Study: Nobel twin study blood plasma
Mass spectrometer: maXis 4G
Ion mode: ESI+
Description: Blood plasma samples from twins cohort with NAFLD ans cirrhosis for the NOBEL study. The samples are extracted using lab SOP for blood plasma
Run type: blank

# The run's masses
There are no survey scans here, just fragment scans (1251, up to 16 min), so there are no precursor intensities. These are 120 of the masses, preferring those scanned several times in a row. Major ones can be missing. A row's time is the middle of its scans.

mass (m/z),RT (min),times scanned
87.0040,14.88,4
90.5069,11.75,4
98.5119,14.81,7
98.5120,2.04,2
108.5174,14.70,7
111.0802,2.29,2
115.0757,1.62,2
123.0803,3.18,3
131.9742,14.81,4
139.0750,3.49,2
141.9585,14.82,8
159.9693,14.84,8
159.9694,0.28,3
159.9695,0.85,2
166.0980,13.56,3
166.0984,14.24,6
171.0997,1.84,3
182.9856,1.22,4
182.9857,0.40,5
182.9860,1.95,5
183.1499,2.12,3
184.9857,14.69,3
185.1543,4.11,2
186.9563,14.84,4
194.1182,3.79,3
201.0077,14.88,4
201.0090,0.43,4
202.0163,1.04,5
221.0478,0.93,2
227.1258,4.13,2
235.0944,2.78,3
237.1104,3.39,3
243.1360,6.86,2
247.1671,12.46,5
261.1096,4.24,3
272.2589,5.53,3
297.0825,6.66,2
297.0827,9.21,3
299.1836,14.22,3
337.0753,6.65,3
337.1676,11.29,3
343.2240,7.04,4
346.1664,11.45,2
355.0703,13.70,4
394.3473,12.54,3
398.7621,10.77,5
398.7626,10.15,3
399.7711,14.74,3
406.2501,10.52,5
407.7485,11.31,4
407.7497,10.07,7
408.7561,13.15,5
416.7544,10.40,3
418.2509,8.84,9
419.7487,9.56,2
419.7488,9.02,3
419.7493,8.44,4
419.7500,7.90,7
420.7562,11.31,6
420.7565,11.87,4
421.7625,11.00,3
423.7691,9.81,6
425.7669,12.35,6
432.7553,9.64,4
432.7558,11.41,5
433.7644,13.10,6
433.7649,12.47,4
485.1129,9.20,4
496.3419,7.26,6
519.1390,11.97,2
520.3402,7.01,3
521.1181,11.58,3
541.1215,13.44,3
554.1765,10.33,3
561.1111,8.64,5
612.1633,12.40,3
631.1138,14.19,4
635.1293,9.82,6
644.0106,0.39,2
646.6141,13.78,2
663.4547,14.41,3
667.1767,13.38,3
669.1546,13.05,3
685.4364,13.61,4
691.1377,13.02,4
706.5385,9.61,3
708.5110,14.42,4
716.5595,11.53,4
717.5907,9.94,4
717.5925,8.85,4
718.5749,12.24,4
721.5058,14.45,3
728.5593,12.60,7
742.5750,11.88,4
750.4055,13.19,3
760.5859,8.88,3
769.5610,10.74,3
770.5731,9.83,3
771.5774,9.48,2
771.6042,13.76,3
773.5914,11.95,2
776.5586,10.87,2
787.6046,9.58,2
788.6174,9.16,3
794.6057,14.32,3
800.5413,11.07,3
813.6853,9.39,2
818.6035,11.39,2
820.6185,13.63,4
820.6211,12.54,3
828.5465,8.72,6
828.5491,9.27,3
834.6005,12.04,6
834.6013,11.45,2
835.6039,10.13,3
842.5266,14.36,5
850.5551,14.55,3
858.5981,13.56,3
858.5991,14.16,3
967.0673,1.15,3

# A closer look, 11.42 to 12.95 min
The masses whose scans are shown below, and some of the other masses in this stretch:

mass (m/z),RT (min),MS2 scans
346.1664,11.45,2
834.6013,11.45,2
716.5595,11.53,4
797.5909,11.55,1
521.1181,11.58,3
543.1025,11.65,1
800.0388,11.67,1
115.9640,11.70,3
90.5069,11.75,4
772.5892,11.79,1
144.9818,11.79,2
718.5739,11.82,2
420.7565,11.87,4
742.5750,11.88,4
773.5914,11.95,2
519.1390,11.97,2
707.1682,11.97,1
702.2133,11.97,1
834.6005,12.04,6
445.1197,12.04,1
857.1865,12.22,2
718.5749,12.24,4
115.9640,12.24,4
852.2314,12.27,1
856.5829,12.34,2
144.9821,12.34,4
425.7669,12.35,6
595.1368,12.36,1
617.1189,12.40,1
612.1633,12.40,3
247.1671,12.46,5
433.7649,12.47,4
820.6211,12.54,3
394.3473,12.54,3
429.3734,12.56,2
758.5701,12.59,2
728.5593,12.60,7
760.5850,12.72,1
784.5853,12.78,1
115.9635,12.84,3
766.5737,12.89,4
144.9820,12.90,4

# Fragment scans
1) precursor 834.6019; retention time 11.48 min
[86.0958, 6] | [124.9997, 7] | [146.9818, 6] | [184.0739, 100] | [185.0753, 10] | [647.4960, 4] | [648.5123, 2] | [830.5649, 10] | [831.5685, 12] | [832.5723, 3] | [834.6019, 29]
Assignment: Probably PC 40:6, C48H84NO8P, as [M+H]+. A better scan would help confirm this. Confidence 0.80.

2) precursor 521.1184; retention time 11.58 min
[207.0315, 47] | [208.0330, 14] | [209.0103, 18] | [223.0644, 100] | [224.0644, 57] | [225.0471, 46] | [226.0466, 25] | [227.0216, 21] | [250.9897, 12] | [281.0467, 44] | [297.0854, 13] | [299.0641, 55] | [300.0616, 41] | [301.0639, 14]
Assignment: Likely siloxane background ion. A better scan would help confirm this. Confidence 0.93.

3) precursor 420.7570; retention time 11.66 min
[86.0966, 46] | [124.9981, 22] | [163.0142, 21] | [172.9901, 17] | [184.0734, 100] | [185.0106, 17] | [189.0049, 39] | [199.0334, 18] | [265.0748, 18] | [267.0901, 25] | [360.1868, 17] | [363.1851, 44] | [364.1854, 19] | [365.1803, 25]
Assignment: No confident match or formula.

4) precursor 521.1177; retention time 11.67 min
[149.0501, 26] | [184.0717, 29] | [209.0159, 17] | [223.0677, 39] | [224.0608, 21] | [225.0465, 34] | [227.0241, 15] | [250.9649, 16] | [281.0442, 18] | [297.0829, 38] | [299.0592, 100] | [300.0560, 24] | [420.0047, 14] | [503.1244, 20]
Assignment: Likely siloxane background ion. A better scan would help confirm this. Confidence 0.93.

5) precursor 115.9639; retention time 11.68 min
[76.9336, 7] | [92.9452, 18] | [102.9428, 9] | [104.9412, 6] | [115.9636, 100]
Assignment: Likely inorganic or metal-containing ion. Confidence 0.65.

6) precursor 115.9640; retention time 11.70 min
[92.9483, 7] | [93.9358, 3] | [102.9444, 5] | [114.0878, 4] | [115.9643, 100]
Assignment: Likely inorganic or metal-containing ion. Confidence 0.65.

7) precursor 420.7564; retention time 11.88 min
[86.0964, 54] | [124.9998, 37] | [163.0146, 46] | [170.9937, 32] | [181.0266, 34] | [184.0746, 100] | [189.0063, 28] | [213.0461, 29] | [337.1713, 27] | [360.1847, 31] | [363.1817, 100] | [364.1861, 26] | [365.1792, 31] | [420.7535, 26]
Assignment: Unknown.

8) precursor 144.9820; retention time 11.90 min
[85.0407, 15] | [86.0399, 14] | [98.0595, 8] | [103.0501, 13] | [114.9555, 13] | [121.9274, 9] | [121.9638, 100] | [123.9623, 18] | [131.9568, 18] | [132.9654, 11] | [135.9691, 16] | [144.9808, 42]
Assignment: Likely inorganic or metal-containing ion. Confidence 0.80.

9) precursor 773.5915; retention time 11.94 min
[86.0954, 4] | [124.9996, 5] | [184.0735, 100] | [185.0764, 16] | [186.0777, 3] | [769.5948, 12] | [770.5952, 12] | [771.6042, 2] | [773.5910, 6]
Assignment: Best ion formula, uncertain: C43H83NO8P+.

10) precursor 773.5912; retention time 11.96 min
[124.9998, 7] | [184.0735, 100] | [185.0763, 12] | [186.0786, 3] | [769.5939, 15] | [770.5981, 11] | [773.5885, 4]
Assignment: Best ion formula, uncertain: C43H83NO8P+.

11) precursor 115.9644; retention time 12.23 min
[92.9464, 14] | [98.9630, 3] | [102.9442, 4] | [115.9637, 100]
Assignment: Likely inorganic or metal-containing ion. Confidence 0.80.

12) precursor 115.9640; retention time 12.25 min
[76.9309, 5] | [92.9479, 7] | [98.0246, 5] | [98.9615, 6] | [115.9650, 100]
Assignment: Likely inorganic or metal-containing ion. Confidence 0.65.

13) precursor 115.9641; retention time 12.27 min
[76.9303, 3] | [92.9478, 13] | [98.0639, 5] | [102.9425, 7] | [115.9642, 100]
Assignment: Likely inorganic or metal-containing ion. Confidence 0.65.

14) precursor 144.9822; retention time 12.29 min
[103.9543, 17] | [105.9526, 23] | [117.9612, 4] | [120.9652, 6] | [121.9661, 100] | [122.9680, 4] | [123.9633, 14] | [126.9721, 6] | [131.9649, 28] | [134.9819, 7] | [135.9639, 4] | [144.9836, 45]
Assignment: Likely inorganic or metal-containing ion. Confidence 0.80.

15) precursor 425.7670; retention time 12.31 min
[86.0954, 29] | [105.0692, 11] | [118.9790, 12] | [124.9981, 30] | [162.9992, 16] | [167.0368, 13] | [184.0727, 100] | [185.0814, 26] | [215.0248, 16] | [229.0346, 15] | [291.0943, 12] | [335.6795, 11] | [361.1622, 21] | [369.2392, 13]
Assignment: Unknown.

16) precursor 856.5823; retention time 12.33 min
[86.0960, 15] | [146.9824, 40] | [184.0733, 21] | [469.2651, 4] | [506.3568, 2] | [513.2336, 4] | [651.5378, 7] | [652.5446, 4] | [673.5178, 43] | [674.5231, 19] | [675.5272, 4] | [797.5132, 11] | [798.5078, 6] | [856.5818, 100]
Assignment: Likely formula C48H84NO8P ([M+Na]+, ion C48H84NNaO8P+). Confidence 0.91.

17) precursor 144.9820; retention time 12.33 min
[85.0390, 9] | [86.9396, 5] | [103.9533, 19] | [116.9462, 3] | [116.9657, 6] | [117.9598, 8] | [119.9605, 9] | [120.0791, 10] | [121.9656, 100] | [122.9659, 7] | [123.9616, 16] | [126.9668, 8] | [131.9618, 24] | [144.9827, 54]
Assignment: Likely inorganic or metal-containing ion. Confidence 0.80.

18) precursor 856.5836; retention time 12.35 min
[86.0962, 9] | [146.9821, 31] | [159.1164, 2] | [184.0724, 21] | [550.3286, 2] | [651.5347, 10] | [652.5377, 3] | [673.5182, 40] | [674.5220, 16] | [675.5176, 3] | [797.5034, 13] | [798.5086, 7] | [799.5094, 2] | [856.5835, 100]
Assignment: Tentatively the lipid PC 40:6 (C48H84NO8P, [M+Na]+). Confidence 0.56.

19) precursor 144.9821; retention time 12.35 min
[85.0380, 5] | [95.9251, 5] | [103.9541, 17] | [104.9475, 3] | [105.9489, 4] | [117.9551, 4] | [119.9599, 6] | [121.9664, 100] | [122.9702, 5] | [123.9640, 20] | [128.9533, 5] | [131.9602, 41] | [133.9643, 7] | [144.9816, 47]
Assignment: Likely inorganic or metal-containing ion. Confidence 0.80.

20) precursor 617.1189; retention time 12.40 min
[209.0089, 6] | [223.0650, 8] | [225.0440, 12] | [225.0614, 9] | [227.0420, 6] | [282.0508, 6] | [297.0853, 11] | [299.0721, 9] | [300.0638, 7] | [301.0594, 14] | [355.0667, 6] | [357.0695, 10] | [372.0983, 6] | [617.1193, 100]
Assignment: No confident match or formula.

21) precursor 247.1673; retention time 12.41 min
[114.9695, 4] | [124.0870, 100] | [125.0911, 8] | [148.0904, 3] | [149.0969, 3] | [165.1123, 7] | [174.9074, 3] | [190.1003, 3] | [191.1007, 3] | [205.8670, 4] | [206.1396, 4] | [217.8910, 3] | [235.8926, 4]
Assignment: The ion is C12H19N6+. A better scan would help confirm this. Confidence 0.91.

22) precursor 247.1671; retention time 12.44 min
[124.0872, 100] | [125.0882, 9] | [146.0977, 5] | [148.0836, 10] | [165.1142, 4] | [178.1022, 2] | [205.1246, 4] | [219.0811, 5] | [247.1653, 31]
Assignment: The ion is C12H19N6+. A better scan would help confirm this. Confidence 0.96.

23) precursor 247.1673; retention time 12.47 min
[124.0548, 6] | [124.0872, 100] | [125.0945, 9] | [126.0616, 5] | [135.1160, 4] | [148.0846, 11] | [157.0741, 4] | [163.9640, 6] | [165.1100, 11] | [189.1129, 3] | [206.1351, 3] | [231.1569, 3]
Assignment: The ion is C12H19N6+. A better scan would help confirm this. Confidence 0.93.

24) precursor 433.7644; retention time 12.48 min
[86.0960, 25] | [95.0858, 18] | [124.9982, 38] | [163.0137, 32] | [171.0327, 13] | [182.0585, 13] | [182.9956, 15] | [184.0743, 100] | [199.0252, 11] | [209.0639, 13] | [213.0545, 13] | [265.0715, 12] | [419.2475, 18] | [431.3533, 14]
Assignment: Not annotated.

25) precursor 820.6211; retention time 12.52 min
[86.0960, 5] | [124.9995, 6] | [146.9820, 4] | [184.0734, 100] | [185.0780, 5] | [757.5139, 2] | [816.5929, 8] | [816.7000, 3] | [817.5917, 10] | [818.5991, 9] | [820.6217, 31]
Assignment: Likely formula C48H86NO7P ([M+H]+, ion C48H87NO7P+). A better scan would help confirm this. Confidence 0.85.

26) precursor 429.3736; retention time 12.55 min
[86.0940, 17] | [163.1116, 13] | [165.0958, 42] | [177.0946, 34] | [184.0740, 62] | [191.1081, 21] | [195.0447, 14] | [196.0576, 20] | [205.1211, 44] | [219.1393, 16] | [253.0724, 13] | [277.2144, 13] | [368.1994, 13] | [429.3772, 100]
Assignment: No confident match or formula.

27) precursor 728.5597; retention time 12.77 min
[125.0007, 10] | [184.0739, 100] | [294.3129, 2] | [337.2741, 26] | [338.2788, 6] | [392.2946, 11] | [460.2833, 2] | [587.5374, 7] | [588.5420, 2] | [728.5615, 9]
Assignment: The ion is C41H79NO7P+. Confidence 0.94. Likely class: Glycerophospholipids.

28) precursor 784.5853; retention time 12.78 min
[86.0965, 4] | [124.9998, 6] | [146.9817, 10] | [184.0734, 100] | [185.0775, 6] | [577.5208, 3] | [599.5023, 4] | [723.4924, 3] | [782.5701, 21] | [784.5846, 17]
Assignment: Likely formula C44H82NO8P ([M+H]+, ion C44H83NO8P+). Confidence 0.98.

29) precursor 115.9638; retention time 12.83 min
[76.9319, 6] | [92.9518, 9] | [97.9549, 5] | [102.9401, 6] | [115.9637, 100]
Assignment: Likely inorganic or metal-containing ion. Confidence 0.65.

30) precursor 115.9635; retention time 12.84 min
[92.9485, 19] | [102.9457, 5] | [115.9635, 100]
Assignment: Likely inorganic or metal-containing ion. A better scan would help confirm this. Confidence 0.78.

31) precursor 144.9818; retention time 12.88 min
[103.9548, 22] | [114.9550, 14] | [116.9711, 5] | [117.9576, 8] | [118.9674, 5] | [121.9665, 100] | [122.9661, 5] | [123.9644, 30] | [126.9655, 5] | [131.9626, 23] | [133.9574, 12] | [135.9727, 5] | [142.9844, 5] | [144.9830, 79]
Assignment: Likely inorganic or metal-containing ion. Confidence 0.80.

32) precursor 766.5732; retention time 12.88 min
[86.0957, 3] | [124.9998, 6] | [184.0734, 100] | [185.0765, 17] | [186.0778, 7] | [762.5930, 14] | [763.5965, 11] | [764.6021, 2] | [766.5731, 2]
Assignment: Level 3: PC O-36:5 | C44H80NO7P | [M+H]+. Only the total of carbons and double bonds is known.

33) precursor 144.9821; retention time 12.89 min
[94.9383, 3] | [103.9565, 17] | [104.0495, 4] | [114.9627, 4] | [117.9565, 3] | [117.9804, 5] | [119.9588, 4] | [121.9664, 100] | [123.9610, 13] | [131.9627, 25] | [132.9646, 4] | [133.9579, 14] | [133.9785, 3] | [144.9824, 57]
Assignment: Likely inorganic or metal-containing ion. Confidence 0.80.

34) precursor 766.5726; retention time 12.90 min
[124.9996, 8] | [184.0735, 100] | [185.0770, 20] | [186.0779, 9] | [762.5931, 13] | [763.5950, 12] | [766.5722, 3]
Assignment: Lipid: PC O-36:5 (C44H80NO7P, [M+H]+). Sum composition; the individual chains are not resolved.

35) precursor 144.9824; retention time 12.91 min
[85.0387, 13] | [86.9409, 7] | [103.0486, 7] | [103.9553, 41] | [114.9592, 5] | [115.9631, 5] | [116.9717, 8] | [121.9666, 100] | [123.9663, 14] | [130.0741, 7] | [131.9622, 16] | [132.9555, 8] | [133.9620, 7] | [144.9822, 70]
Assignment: Likely inorganic or metal-containing ion. Confidence 0.80.

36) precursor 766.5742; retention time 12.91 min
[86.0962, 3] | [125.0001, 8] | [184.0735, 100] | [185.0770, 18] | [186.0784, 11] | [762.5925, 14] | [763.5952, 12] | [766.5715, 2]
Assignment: ether phosphatidylcholine; PC O-36:5; C44H80NO7P; [M+H]+. Sum composition; the individual chains are not resolved.

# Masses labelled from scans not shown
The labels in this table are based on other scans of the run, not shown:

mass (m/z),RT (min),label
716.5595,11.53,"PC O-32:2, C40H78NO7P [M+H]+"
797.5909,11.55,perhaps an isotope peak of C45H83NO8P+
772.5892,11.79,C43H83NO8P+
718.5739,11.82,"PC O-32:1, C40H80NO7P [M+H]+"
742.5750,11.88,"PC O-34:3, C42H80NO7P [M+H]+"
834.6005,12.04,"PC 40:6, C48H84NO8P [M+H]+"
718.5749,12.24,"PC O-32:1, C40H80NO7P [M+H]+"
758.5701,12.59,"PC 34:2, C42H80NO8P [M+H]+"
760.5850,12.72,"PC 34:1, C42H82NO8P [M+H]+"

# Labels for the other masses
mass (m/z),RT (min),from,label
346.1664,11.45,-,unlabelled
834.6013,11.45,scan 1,"likely PC 40:6, C48H84NO8P [M+H]+"
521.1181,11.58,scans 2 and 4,probably a siloxane background ion
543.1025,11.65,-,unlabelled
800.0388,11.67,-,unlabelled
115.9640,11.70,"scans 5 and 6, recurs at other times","probably an inorganic or metal-containing ion (perhaps background, or a peak's tail)"
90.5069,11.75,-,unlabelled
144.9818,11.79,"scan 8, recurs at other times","probably an inorganic or metal-containing ion (perhaps background, or a peak's tail)"
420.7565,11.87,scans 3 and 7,unlabelled
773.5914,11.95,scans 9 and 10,perhaps an isotope peak of C43H83NO8P+
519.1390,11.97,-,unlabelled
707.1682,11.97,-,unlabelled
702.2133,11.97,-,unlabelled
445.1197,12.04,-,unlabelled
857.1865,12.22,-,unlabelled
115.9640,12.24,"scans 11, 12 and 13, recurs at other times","probably an inorganic or metal-containing ion (perhaps background, or a peak's tail)"
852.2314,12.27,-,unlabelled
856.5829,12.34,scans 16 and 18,"tentatively PC 40:6, C48H84NO8P [M+Na]+"
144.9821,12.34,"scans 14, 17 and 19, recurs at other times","probably an inorganic or metal-containing ion (perhaps background, or a peak's tail)"
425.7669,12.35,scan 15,unlabelled
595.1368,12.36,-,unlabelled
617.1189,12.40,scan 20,unlabelled
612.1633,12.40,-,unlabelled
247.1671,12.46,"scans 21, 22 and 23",probably C12H19N6+
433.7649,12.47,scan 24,unlabelled
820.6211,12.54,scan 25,probably C48H86NO7P [M+H]+
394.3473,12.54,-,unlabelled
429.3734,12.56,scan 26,unlabelled
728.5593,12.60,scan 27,C41H79NO7P+
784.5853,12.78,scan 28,probably C44H82NO8P [M+H]+
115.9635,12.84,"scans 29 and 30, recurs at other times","probably an inorganic or metal-containing ion (perhaps background, or a peak's tail)"
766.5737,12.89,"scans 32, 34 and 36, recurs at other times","PC O-36:5, C44H80NO7P [M+H]+ (perhaps background, or a peak's tail)"
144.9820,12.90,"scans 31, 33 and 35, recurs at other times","probably an inorganic or metal-containing ion (perhaps background, or a peak's tail)"